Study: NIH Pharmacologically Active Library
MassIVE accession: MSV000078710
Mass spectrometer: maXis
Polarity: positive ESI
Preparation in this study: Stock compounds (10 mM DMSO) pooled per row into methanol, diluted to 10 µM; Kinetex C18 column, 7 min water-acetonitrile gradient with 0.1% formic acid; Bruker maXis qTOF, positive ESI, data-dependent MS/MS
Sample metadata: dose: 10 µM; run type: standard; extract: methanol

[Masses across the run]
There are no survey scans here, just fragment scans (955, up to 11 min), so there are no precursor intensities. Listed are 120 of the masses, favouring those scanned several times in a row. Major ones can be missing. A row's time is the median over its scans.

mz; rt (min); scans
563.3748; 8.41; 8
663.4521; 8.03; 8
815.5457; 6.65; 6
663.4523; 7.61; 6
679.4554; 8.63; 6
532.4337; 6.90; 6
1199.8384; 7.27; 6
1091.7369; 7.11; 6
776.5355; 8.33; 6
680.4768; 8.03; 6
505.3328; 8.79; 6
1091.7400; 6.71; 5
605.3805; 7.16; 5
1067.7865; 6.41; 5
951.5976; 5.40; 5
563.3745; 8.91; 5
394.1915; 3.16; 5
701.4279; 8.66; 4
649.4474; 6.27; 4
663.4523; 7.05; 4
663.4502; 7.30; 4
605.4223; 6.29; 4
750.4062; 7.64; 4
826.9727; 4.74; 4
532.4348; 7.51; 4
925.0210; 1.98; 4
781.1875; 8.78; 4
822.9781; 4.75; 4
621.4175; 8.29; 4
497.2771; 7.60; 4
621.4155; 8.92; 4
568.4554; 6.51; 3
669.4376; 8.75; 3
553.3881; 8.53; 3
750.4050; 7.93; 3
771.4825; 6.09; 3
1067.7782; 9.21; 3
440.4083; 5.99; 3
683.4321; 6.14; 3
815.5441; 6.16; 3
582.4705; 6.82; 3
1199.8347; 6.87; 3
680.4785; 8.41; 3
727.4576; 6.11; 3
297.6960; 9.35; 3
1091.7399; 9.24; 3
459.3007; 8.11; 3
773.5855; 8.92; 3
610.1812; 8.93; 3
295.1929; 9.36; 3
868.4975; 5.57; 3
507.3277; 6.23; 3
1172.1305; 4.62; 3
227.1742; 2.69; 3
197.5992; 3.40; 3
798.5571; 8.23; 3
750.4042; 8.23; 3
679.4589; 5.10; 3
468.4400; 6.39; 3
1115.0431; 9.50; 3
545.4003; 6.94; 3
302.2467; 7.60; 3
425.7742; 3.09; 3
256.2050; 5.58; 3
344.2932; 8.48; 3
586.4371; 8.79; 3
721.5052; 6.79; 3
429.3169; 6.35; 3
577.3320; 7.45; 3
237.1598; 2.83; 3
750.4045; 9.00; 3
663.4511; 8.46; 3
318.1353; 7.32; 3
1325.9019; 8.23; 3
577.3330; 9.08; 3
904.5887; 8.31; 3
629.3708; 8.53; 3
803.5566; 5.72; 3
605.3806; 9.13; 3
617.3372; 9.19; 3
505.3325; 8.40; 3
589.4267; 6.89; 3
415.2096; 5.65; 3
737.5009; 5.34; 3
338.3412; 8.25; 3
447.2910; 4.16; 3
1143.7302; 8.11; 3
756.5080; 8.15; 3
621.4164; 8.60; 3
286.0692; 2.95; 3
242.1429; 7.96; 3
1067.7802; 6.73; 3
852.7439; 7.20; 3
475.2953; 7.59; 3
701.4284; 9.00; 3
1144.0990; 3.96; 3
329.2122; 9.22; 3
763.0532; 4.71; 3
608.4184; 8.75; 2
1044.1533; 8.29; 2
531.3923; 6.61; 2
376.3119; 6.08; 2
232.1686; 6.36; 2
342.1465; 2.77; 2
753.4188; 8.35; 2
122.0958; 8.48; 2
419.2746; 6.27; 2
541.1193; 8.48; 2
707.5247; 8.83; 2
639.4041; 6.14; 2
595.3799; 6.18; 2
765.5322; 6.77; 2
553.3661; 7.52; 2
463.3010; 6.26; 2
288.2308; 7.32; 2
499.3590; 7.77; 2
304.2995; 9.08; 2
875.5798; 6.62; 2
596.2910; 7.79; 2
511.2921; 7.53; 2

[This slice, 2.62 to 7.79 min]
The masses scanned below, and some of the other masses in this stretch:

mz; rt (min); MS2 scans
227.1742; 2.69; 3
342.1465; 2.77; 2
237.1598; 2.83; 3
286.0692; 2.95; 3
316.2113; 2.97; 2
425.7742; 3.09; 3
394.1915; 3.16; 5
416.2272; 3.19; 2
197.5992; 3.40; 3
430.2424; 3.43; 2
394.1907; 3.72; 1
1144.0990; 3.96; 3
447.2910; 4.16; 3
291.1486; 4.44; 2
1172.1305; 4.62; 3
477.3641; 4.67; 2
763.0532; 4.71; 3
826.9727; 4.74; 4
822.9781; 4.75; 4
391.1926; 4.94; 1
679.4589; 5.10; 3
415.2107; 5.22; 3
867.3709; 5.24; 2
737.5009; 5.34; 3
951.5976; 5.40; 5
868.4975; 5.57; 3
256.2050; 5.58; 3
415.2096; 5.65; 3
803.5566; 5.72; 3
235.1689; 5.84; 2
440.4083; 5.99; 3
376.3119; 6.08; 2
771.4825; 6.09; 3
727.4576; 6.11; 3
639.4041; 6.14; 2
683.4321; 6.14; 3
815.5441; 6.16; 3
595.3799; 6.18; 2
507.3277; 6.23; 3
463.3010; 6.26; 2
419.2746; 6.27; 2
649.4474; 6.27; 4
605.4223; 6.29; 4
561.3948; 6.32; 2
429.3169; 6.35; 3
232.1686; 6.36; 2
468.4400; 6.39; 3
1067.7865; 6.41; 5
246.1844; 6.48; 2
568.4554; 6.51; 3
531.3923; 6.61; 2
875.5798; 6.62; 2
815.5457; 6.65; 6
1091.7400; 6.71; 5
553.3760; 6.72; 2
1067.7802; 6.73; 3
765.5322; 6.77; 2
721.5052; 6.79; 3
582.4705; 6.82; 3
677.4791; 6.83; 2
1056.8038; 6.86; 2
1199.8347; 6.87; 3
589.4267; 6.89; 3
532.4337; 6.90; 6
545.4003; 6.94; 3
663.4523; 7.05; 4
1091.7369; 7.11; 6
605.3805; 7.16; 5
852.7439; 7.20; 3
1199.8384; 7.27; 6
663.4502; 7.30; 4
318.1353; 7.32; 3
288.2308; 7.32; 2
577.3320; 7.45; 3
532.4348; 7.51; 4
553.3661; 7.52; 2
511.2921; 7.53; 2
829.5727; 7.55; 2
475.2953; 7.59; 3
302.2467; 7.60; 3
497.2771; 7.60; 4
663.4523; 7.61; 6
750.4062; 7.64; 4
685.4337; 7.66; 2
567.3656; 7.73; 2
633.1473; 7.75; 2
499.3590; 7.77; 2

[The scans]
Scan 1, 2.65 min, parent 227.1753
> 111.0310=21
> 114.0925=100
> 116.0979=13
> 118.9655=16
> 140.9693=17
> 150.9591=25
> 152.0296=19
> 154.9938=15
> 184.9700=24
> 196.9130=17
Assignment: The ion is C12H23N2O2+. A better scan would help confirm this. Much of the strong signal is not assigned to this ion.

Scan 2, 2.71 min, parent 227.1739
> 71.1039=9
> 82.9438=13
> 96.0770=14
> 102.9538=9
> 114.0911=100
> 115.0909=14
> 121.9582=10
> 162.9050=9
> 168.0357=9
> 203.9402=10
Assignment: Tentative composition C12H23N2O2+. A better scan would help confirm this.
Peak formulas, by exact mass:
- m/z 114.0911 C6H12NO+

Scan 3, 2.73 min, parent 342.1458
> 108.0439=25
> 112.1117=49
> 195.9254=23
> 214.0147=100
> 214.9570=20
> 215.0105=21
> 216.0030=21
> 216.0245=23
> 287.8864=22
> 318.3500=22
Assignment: Sulpiride, CCN1CCCC1CNC(=O)c1cc(S(N)(=O)=O)ccc1OC or a close isomer (C15H23N3O4S, [M+H]+).
Candidates for C15H23N3O4S [M+H]+, with the chance of each:
- Sulpiride, CCN1CCCC1CNC(=O)c1cc(S(N)(=O)=O)ccc1OC, p=0.43
- CCN1CCC(CNC(=O)c2cc(S(N)(=O)=O)ccc2OC)C1, p=0.04
- not listed, p=0.53
Peak formulas, by exact mass:
- m/z 215.0105 C7H7N2O4S+
- m/z 214.0147 C8H8NO4S+
- m/z 112.1117 C7H14N+
- m/z 108.0439 C6H6NO+

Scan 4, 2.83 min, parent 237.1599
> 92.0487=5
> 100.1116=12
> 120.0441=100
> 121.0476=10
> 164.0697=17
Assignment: [M+H]+ of C13H20N2O2, probably Procaine, CCN(CC)CCOC(=O)c1ccc(N)cc1.
Candidates for C13H20N2O2 [M+H]+, with the chance of each:
- Procaine, CCN(CC)CCOC(=O)c1ccc(N)cc1, p=0.87
- Metabutethamine, CC(C)CNCCOC(=O)c1cccc(N)c1, p=0.04
- not listed, p=0.09
Peak formulas, by exact mass:
- m/z 164.0697 C9H10NO2+ (piece *CCOC(=O)c1ccc(N)cc1)
- m/z 120.0441 C7H6NO+ (piece *C(=O)c1ccc(N)cc1)
- m/z 100.1116 C6H14N+
- m/z 92.0487 C6H6N+

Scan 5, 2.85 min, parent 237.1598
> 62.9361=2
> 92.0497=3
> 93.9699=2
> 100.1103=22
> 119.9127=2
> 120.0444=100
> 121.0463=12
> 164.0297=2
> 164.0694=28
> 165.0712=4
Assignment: [M+H]+ of C13H20N2O2, probably Procaine, CCN(CC)CCOC(=O)c1ccc(N)cc1.
Candidates for C13H20N2O2 [M+H]+, with the chance of each:
- Procaine, CCN(CC)CCOC(=O)c1ccc(N)cc1, p=0.86
- Metabutethamine, CC(C)CNCCOC(=O)c1cccc(N)c1, p=0.04
- not listed, p=0.10
Peak formulas, by exact mass:
- m/z 164.0694 C9H10NO2+ (piece *CCOC(=O)c1ccc(N)cc1)
- m/z 120.0444 C7H6NO+ (piece *C(=O)c1ccc(N)cc1)
- m/z 100.1103 C6H14N+

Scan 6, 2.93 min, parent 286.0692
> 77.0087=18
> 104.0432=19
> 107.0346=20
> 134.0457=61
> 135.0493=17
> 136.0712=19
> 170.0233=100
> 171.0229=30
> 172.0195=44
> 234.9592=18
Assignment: Ion C10H13ClN5O3+, likely [M+H]+ of C10H12ClN5O3; structure open.
Candidates for C10H12ClN5O3 [M+H]+, with the chance of each:
- 2-(6-amino-2-chloropurin-9-yl)-5-(hydroxymethyl)oxolan-3-ol, Nc1nc(Cl)nc2c1ncn2C1OC(CO)CC1O, p=0.17
- Nc1nc(Cl)nc2c1ncn2C1OC(CO)C1CO, p=0.16
- Cladribine, Nc1nc(Cl)nc2c1ncn2C1CC(O)C(CO)O1, p=0.08
- not listed, p=0.59
Peak formulas, by exact mass:
- m/z 170.0233 C5H5ClN5+
- m/z 136.0712 C3H10N3O3+
- m/z 107.0346 C4H3N4+

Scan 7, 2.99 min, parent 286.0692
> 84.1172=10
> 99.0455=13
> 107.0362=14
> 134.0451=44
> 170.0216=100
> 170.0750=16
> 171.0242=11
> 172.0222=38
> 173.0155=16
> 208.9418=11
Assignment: Ion C10H13ClN5O3+, likely [M+H]+ of C10H12ClN5O3; structure open.
Candidates for C10H12ClN5O3 [M+H]+, with the chance of each:
- 2-(6-amino-2-chloropurin-9-yl)-5-(hydroxymethyl)oxolan-3-ol, Nc1nc(Cl)nc2c1ncn2C1OC(CO)CC1O, p=0.15
- Cladribine, Nc1nc(Cl)nc2c1ncn2C1CC(O)C(CO)O1, p=0.14
- Nc1nc(Cl)nc2c1ncn2C1OC(CO)C1CO, p=0.04
- not listed, p=0.67
Peak formulas, by exact mass:
- m/z 170.0216 C5H5ClN5+
- m/z 134.0451 C5H4N5+
- m/z 99.0455 C5H7O2+

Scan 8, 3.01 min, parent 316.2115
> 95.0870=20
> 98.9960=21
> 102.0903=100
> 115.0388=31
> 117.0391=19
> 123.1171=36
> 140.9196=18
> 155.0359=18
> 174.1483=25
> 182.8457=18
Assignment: Tentative composition C16H30NO5+. A better scan would help confirm this.

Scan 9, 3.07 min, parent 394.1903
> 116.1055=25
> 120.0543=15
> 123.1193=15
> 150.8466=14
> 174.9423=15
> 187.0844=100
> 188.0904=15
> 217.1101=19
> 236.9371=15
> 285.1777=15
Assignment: Best structure, with high confidence: Pirenperone, Cc1nc2ccccn2c(=O)c1CCN1CCC(C(=O)c2ccc(F)cc2)CC1 (C23H24FN3O2, [M+H]+).
Candidates for C23H24FN3O2 [M+H]+, with the chance of each:
- Pirenperone, Cc1nc2ccccn2c(=O)c1CCN1CCC(C(=O)c2ccc(F)cc2)CC1, p=0.95
- not listed, p=0.05
Peak formulas, by exact mass:
- m/z 285.1777 C18H22FN2+
- m/z 187.0844 C11H11N2O+ (piece *CCc1c(C)nc2ccccn2c1=O)
- m/z 120.0543 C6H6N3+
- m/z 116.1055 C6H14NO+

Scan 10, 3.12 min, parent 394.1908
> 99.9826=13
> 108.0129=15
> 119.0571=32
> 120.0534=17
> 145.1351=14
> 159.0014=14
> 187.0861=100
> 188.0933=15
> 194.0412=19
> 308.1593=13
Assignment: Best structure, with high confidence: Pirenperone, Cc1nc2ccccn2c(=O)c1CCN1CCC(C(=O)c2ccc(F)cc2)CC1 (C23H24FN3O2, [M+H]+). Class: Organooxygen compounds.
Candidates for C23H24FN3O2 [M+H]+, with the chance of each:
- Pirenperone, Cc1nc2ccccn2c(=O)c1CCN1CCC(C(=O)c2ccc(F)cc2)CC1, p=0.95
- not listed, p=0.05
Peak formulas, by exact mass:
- m/z 120.0534 C6H6N3+

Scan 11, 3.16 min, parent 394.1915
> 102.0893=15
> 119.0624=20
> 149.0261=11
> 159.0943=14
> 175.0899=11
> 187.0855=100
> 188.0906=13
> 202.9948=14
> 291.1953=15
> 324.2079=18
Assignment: Best structure, with high confidence: Pirenperone, Cc1nc2ccccn2c(=O)c1CCN1CCC(C(=O)c2ccc(F)cc2)CC1 (C23H24FN3O2, [M+H]+).
Candidates for C23H24FN3O2 [M+H]+, with the chance of each:
- Pirenperone, Cc1nc2ccccn2c(=O)c1CCN1CCC(C(=O)c2ccc(F)cc2)CC1, p=0.97
- not listed, p=0.03
Peak formulas, by exact mass:
- m/z 175.0899 C12H12F+
- m/z 119.0624 C4H8FN2O+
- m/z 102.0893 C5H12NO+

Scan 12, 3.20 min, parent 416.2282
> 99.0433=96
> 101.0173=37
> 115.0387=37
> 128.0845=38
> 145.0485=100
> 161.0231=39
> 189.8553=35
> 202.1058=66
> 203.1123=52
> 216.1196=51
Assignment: The ion is C20H34NO8+. A better scan would help confirm this.

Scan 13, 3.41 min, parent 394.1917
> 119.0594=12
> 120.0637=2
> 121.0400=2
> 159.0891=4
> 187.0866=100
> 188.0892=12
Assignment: [M+H]+ of C23H24FN3O2, probably Pirenperone, Cc1nc2ccccn2c(=O)c1CCN1CCC(C(=O)c2ccc(F)cc2)CC1.
Candidates for C23H24FN3O2 [M+H]+, with the chance of each:
- Pirenperone, Cc1nc2ccccn2c(=O)c1CCN1CCC(C(=O)c2ccc(F)cc2)CC1, p=0.90
- not listed, p=0.10

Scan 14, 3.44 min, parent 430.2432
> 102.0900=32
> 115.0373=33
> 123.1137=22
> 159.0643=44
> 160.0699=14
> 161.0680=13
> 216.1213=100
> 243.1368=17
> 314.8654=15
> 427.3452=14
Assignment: [M+H]+ of C21H35NO8, probably COC(=O)CCC(=O)OCCN1C(C)(C)CC(OC(=O)CCC(=O)OC)CC1(C)C. A better scan would help confirm this.
Candidates for C21H35NO8 [M+H]+, with the chance of each:
- COC(=O)CCC(=O)OCCN1C(C)(C)CC(OC(=O)CCC(=O)OC)CC1(C)C, p=0.73
- not listed, p=0.27
Peak formulas, by exact mass:
- m/z 216.1213 C10H18NO4+
- m/z 159.0643 C7H11O4+ (piece *CCOC(=O)CCC(=O)OC)
- m/z 115.0373 C5H7O3+ (piece *C(=O)CCC(=O)OC)
- m/z 102.0900 C5H12NO+

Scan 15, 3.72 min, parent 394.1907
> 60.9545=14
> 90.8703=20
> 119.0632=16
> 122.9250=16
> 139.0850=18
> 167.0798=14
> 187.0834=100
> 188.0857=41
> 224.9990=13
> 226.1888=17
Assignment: The ion is C23H25FN3O2+. Much of the strong signal is not assigned to this ion.

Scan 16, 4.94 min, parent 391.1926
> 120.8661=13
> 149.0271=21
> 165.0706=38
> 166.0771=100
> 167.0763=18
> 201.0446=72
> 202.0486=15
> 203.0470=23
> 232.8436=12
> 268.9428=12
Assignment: Best structure, with high confidence: Meclizine, Cc1cccc(CN2CCN(C(c3ccccc3)c3ccc(Cl)cc3)CC2)c1 (C25H27ClN2, [M+H]+).
Candidates for C25H27ClN2 [M+H]+, with the chance of each:
- Meclizine, Cc1cccc(CN2CCN(C(c3ccccc3)c3ccc(Cl)cc3)CC2)c1, p=1.00
- not listed, p=0.00
Peak formulas, by exact mass:
- m/z 165.0706 C13H9+

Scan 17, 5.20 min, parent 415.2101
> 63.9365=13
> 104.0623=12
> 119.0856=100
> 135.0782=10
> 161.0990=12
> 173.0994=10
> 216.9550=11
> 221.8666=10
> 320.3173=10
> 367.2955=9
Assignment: Tentatively CC(=O)OCC(=CC(=O)O)CCC1C(C=O)=CC(O)C2C(C)(C)CCCC12C or a related isomer (C22H32O6, [M+Na]+). A better scan would help confirm this.
Candidates for C22H32O6 [M+Na]+, with the chance of each:
- CC(=O)OCC(=CC(=O)O)CCC1C(C=O)=CC(O)C2C(C)(C)CCCC12C, p=0.35
- not listed, p=0.65
Peak formulas, by exact mass:
- m/z 119.0856 C9H11+

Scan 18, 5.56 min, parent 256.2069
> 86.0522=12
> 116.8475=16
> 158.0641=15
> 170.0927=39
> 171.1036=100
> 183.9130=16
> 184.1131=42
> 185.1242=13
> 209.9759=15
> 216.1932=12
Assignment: Tentative composition C18H26N+. A better scan would help confirm this. Much of the strong signal is not assigned to this ion.

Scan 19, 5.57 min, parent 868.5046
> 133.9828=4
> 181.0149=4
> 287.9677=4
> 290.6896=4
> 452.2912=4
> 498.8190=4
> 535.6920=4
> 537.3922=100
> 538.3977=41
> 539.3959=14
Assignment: Tentative composition C45H74NO15+.
Peak formulas, by exact mass:
- m/z 539.3959 C31H55O7+
- m/z 452.2912 C32H38NO+

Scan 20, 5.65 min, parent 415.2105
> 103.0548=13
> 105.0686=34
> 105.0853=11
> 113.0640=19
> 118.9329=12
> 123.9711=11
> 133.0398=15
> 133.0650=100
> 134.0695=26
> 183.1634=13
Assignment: Tentative composition C24H31O6+. A better scan would help confirm this.
Peak formulas, by exact mass:
- m/z 133.0650 C9H9O+
- m/z 105.0686 C8H9+
- m/z 103.0548 C8H7+

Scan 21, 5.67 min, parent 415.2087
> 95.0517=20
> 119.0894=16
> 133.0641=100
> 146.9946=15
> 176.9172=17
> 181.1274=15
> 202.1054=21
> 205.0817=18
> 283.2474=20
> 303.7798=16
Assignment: Tentative composition C24H31O6+. A better scan would help confirm this. Much of the strong signal is not assigned to this ion.

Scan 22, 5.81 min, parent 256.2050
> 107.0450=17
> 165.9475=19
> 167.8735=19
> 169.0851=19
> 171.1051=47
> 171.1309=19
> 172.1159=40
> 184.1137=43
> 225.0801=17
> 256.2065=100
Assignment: Tentative composition C18H26N+. A better scan would help confirm this. Much of the strong signal is not assigned to this ion.

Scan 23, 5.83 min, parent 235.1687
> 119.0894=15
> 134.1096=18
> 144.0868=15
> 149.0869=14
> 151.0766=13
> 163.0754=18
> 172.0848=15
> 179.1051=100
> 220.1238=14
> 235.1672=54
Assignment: Ion C15H23O2+, likely [M+H]+ of C15H22O2; structure open.

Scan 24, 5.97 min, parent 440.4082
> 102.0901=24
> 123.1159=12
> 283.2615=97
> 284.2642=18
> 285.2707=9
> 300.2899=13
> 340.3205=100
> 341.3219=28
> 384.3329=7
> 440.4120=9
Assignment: Ion C27H54NO3+, likely [M+H]+ of C27H53NO3; structure open.
Candidates for C27H53NO3 [M+H]+, with the chance of each:
- CCCCCCCCCCCCCCCC(=O)OCCN1C(C)(C)CC(O)CC1(C)C (in silico), p=0.21
- not listed, p=0.79
Peak formulas, by exact mass:
- m/z 440.4120 C27H54NO3+ precursor
- m/z 340.3205 C21H42NO2+
- m/z 300.2899 C18H38NO2+
- m/z 283.2615 C18H35O2+
- m/z 123.1159 C9H15+
- m/z 102.0901 C5H12NO+

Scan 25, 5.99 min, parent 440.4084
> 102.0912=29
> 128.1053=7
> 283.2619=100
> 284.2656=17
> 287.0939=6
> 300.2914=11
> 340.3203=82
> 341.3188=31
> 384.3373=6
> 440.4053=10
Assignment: Ion C27H54NO3+, likely [M+H]+ of C27H53NO3; structure open. Class: Fatty Acyls.
Candidates for C27H53NO3 [M+H]+, with the chance of each:
- CCCCCCCCCCCCCCCC(=O)OCCN1C(C)(C)CC(O)CC1(C)C (in silico), p=0.21
- not listed, p=0.79
Peak formulas, by exact mass:
- m/z 440.4053 C27H54NO3+ precursor
- m/z 341.3188 C25H41+
- m/z 340.3203 C21H42NO2+
- m/z 300.2914 C18H38NO2+
- m/z 283.2619 C18H35O2+
- m/z 128.1053 C7H14NO+
- m/z 102.0912 C5H12NO+

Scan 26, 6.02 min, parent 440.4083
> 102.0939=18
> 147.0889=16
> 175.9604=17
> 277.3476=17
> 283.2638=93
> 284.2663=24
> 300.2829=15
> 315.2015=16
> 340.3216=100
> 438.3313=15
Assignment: The ion is C27H54NO3+. A better scan would help confirm this.

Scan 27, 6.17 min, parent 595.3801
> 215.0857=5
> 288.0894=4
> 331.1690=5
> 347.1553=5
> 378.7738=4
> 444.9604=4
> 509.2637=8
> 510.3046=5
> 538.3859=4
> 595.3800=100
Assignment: Tentative composition C33H55O9+. A better scan would help confirm this.

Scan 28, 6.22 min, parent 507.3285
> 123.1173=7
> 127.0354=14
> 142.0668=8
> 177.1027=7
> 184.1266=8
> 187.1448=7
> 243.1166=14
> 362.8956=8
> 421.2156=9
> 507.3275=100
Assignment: Tentative composition C29H47O7+. A better scan would help confirm this.

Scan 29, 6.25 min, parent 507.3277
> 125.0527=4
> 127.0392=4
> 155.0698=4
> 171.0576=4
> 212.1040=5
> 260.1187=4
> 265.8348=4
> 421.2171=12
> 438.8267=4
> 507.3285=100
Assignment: Tentative composition C29H47O7+. A better scan would help confirm this.

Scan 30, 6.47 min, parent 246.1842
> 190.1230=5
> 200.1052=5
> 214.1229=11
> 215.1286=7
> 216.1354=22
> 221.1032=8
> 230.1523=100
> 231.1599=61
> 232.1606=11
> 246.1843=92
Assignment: Ion C16H24NO+, likely [M+H]+ of C16H23NO; structure open.
Candidates for C16H23NO [M+H]+, with the chance of each:
- 5,7-ditert-butyl-2-methyl-1,3-benzoxazole, Cc1nc2cc(C(C)(C)C)cc(C(C)(C)C)c2o1, p=0.33
- 6,8-ditert-butyl-2H-pyrano[2,3-c]pyridine, CC(C)(C)c1cc2c(c(C(C)(C)C)n1)OCC=C2, p=0.04
- not listed, p=0.63
Peak formulas, by exact mass:
- m/z 246.1843 C16H24NO+ precursor
- m/z 230.1523 C15H20NO+ (loss of CH4)
- m/z 216.1354 C14H18NO+ (loss of C2H6)
- m/z 190.1230 C12H16NO+ (loss of C4H8)

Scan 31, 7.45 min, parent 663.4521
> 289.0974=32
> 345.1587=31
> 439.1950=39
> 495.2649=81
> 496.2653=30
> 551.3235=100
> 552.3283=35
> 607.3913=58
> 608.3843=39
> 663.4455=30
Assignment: The ion is C42H64O4P+.
Candidates for C42H63O4P [M+H]+, with the chance of each:
- Tris(2,4-di-tert-butylphenyl)phosphate, CC(C)(C)c1ccc(OP(=O)(Oc2ccc(C(C)(C)C)cc2C(C)(C)C)Oc2ccc(C(C)(C)C)cc2C(C)(C)C)c(C(C)(C)C)c1, p=0.20
- CC(C)(C)c1cc(OP(=O)(Oc2ccc(C(C)(C)C)cc2C(C)(C)C)Oc2ccc(C(C)(C)C)cc2C(C)(C)C)cc(C(C)(C)C)c1, p=0.04
- tris(2,6-ditert-butylphenyl) phosphate, CC(C)(C)c1cccc(C(C)(C)C)c1OP(=O)(Oc1c(C(C)(C)C)cccc1C(C)(C)C)Oc1c(C(C)(C)C)cccc1C(C)(C)C, p=0.03
- tris(2,5-ditert-butylphenyl) phosphate, CC(C)(C)c1ccc(C(C)(C)C)c(OP(=O)(Oc2cc(C(C)(C)C)ccc2C(C)(C)C)Oc2cc(C(C)(C)C)ccc2C(C)(C)C)c1, p=0.03
- not listed, p=0.70
Peak formulas, by exact mass:
- m/z 663.4455 C42H64O4P+ precursor
- m/z 607.3913 C38H56O4P+ (loss of C4H8)
- m/z 551.3235 C34H48O4P+
- m/z 495.2649 C30H40O4P+

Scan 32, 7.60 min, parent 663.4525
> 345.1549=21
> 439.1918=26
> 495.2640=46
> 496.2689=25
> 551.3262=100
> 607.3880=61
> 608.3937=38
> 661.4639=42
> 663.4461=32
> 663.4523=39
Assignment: The ion is C42H64O4P+.
Candidates for C42H63O4P [M+H]+, with the chance of each:
- Tris(2,4-di-tert-butylphenyl)phosphate, CC(C)(C)c1ccc(OP(=O)(Oc2ccc(C(C)(C)C)cc2C(C)(C)C)Oc2ccc(C(C)(C)C)cc2C(C)(C)C)c(C(C)(C)C)c1, p=0.21
- tris(2,6-ditert-butylphenyl) phosphate, CC(C)(C)c1cccc(C(C)(C)C)c1OP(=O)(Oc1c(C(C)(C)C)cccc1C(C)(C)C)Oc1c(C(C)(C)C)cccc1C(C)(C)C, p=0.08
- tris(2,5-ditert-butylphenyl) phosphate, CC(C)(C)c1ccc(C(C)(C)C)c(OP(=O)(Oc2cc(C(C)(C)C)ccc2C(C)(C)C)Oc2cc(C(C)(C)C)ccc2C(C)(C)C)c1, p=0.03
- not listed, p=0.68
Peak formulas, by exact mass:
- m/z 663.4523 C42H64O4P+ precursor
- m/z 663.4461 C42H64O4P+ precursor
- m/z 607.3880 C38H56O4P+ (loss of C4H8)
- m/z 551.3262 C34H48O4P+
- m/z 495.2640 C30H40O4P+

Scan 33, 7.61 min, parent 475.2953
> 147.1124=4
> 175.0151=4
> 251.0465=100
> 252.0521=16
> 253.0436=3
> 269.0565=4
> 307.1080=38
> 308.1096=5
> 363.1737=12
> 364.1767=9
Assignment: Tentatively bis(2,4-ditert-butylphenyl) hydrogen phosphate, CC(C)(C)c1ccc(OP(=O)(O)Oc2ccc(C(C)(C)C)cc2C(C)(C)C)c(C(C)(C)C)c1 (C28H43O4P, [M+H]+).
Candidates for C28H43O4P [M+H]+, with the chance of each:
- bis(2,4-ditert-butylphenyl) hydrogen phosphate, CC(C)(C)c1ccc(OP(=O)(O)Oc2ccc(C(C)(C)C)cc2C(C)(C)C)c(C(C)(C)C)c1, p=0.67
- not listed, p=0.33
Peak formulas, by exact mass:
- m/z 363.1737 C20H28O4P+
- m/z 307.1080 C16H20O4P+
- m/z 175.0151 C6H8O4P+

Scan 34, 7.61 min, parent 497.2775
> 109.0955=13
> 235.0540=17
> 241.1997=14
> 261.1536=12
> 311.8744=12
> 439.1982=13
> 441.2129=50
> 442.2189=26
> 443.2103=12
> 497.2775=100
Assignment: Comes out with scan 33, and together they fit one molecule, C28H43O4P, as [M+H]+ there and [M+Na]+ here. The ion is then C28H43NaO4P+.

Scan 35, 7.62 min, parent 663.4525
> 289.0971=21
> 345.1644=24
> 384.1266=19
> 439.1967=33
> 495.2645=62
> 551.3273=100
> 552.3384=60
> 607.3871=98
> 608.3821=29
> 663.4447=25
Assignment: The ion is C42H64O4P+.
Candidates for C42H63O4P [M+H]+, with the chance of each:
- Tris(2,4-di-tert-butylphenyl)phosphate, CC(C)(C)c1ccc(OP(=O)(Oc2ccc(C(C)(C)C)cc2C(C)(C)C)Oc2ccc(C(C)(C)C)cc2C(C)(C)C)c(C(C)(C)C)c1, p=0.43
- tris(2,6-ditert-butylphenyl) phosphate, CC(C)(C)c1cccc(C(C)(C)C)c1OP(=O)(Oc1c(C(C)(C)C)cccc1C(C)(C)C)Oc1c(C(C)(C)C)cccc1C(C)(C)C, p=0.04
- tris(2,5-ditert-butylphenyl) phosphate, CC(C)(C)c1ccc(C(C)(C)C)c(OP(=O)(Oc2cc(C(C)(C)C)ccc2C(C)(C)C)Oc2cc(C(C)(C)C)ccc2C(C)(C)C)c1, p=0.03
- not listed, p=0.50
Peak formulas, by exact mass:
- m/z 663.4447 C42H64O4P+ precursor
- m/z 607.3871 C38H56O4P+ (loss of C4H8)
- m/z 551.3273 C34H48O4P+
- m/z 495.2645 C30H40O4P+

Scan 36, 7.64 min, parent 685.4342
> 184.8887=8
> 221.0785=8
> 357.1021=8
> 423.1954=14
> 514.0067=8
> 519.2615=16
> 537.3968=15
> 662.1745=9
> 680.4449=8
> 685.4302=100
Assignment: The ion is C42H63NaO4P+. This ion alone may not settle the call.

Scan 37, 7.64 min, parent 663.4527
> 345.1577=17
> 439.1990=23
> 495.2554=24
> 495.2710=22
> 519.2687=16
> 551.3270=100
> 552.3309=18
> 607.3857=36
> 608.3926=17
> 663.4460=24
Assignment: The ion is C42H64O4P+.
Candidates for C42H63O4P [M+H]+, with the chance of each:
- Tris(2,4-di-tert-butylphenyl)phosphate, CC(C)(C)c1ccc(OP(=O)(Oc2ccc(C(C)(C)C)cc2C(C)(C)C)Oc2ccc(C(C)(C)C)cc2C(C)(C)C)c(C(C)(C)C)c1, p=0.14
- tris(2,6-ditert-butylphenyl) phosphate, CC(C)(C)c1cccc(C(C)(C)C)c1OP(=O)(Oc1c(C(C)(C)C)cccc1C(C)(C)C)Oc1c(C(C)(C)C)cccc1C(C)(C)C, p=0.06
- not listed, p=0.80
Peak formulas, by exact mass:
- m/z 663.4460 C42H64O4P+ precursor
- m/z 607.3857 C38H56O4P+ (loss of C4H8)
- m/z 551.3270 C34H48O4P+
- m/z 439.1990 C26H32O4P+
- m/z 345.1577 C20H26O3P+

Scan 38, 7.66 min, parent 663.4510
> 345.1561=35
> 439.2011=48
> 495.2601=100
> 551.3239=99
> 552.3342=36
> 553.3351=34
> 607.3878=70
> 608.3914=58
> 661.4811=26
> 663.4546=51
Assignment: The ion is C42H64O4P+.
Candidates for C42H63O4P [M+H]+, with the chance of each:
- Tris(2,4-di-tert-butylphenyl)phosphate, CC(C)(C)c1ccc(OP(=O)(Oc2ccc(C(C)(C)C)cc2C(C)(C)C)Oc2ccc(C(C)(C)C)cc2C(C)(C)C)c(C(C)(C)C)c1, p=0.43
- tris(2,6-ditert-butylphenyl) phosphate, CC(C)(C)c1cccc(C(C)(C)C)c1OP(=O)(Oc1c(C(C)(C)C)cccc1C(C)(C)C)Oc1c(C(C)(C)C)cccc1C(C)(C)C, p=0.08
- not listed, p=0.49
Peak formulas, by exact mass:
- m/z 663.4546 C42H64O4P+ precursor
- m/z 607.3878 C38H56O4P+ (loss of C4H8)
- m/z 551.3239 C34H48O4P+
- m/z 495.2601 C30H40O4P+
- m/z 439.2011 C26H32O4P+

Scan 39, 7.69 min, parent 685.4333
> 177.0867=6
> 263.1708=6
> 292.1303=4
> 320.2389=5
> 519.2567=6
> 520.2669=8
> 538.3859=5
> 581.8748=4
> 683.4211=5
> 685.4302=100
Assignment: Tentative composition C42H63NaO4P+. This ion alone may not settle the call.

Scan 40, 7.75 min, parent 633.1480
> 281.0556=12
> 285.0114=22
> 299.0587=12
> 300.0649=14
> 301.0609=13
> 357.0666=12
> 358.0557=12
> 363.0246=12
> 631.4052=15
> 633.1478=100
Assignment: Tentative composition C27H30NaO16+. This ion alone may not settle the call.

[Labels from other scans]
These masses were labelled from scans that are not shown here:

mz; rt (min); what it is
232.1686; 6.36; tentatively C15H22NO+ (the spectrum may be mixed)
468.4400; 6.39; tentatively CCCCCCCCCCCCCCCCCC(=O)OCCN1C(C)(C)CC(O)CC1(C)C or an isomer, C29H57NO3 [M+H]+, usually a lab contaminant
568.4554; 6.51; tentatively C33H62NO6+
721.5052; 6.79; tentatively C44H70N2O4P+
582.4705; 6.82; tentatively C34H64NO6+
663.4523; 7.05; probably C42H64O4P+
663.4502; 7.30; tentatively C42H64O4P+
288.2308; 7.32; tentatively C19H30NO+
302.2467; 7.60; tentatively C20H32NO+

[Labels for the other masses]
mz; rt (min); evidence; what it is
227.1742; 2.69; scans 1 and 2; probably C12H23N2O2+ (the spectrum may be mixed)
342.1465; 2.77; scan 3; Sulpiride or an isomer, C15H23N3O4S [M+H]+
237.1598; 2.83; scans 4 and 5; likely Procaine, C13H20N2O2 [M+H]+
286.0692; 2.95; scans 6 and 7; probably C10H12ClN5O3 [M+H]+
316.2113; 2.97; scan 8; tentatively C16H30NO5+
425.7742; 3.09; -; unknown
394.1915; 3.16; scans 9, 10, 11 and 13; Pirenperone, C23H24FN3O2 [M+H]+
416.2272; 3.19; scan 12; probably C20H34NO8+
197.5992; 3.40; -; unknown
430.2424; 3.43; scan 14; likely COC(=O)CCC(=O)OCCN1C(C)(C)CC(OC(=O)CCC(=O)OC)CC1(C)C, C21H35NO8 [M+H]+, usually a lab contaminant
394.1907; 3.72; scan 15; probably C23H25FN3O2+ (the spectrum may be mixed)
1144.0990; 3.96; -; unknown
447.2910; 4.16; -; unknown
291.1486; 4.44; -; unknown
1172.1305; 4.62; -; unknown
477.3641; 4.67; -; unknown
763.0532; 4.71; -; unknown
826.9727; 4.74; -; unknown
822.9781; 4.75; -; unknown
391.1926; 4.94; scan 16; Meclizine, C25H27ClN2 [M+H]+
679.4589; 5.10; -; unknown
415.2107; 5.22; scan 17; tentatively CC(=O)OCC(=CC(=O)O)CCC1C(C=O)=CC(O)C2C(C)(C)CCCC12C or an isomer, C22H32O6 [M+Na]+
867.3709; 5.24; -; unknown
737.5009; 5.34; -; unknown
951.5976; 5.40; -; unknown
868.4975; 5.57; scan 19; tentatively C45H74NO15+
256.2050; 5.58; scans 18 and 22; tentatively C18H26N+ (the spectrum may be mixed)
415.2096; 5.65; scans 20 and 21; tentatively C24H31O6+
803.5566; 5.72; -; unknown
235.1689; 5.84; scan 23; probably C15H22O2 [M+H]+
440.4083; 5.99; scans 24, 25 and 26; probably C27H53NO3 [M+H]+
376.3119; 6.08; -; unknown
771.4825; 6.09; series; probably an ethoxylated polymer, in a series 44.026 Da apart in neutral mass
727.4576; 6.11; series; probably an ethoxylated polymer, in a series 44.026 Da apart in neutral mass
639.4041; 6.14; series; probably an ethoxylated polymer, in a series 44.026 Da apart in neutral mass
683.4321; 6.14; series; probably an ethoxylated polymer, in a series 44.026 Da apart in neutral mass
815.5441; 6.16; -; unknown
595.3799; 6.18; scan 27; tentatively C33H55O9+, in a PEG-type series, so probably a contaminant
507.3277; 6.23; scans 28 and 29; tentatively C29H47O7+
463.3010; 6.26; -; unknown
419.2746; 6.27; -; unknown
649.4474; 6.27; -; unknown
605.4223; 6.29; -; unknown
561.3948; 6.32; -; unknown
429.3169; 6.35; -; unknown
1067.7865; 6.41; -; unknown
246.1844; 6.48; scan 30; probably C16H23NO [M+H]+
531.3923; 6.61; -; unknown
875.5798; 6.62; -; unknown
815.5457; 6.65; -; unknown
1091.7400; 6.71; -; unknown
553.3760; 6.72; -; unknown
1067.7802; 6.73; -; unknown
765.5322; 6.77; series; probably an ethoxylated polymer, in a series 44.026 Da apart in neutral mass
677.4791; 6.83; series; probably an ethoxylated polymer, in a series 44.026 Da apart in neutral mass
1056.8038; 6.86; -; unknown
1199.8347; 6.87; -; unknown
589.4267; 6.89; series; probably an ethoxylated polymer, in a series 44.026 Da apart in neutral mass
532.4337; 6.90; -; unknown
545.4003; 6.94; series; probably an ethoxylated polymer, in a series 44.026 Da apart in neutral mass
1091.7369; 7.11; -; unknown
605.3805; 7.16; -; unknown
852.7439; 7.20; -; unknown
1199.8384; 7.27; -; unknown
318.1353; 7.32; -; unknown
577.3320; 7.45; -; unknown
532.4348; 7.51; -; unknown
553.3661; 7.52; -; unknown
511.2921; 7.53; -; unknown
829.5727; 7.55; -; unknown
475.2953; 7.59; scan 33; tentatively bis(2,4-ditert-butylphenyl) hydrogen phosphate, C28H43O4P [M+H]+, usually a lab contaminant
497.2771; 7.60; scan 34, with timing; probably [M+Na]+ of the molecule that gives 475.2953 (C28H43O4P), usually a lab contaminant
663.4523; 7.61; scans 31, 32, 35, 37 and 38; C42H64O4P+
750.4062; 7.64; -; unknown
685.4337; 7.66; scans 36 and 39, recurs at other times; probably C42H63NaO4P+ (perhaps background, or a peak's tail)
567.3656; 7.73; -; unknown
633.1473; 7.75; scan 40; tentatively C27H30NaO16+
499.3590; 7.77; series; probably an ethoxylated polymer, in a series 44.026 Da apart in neutral mass

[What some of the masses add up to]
- At 7.59 min, 2 masses probably come from one molecule, tentatively bis(2,4-ditert-butylphenyl) hydrogen phosphate (C28H43O4P), usually a lab contaminant: 475.2953 [M+H]+ and 497.2771 [M+Na]+.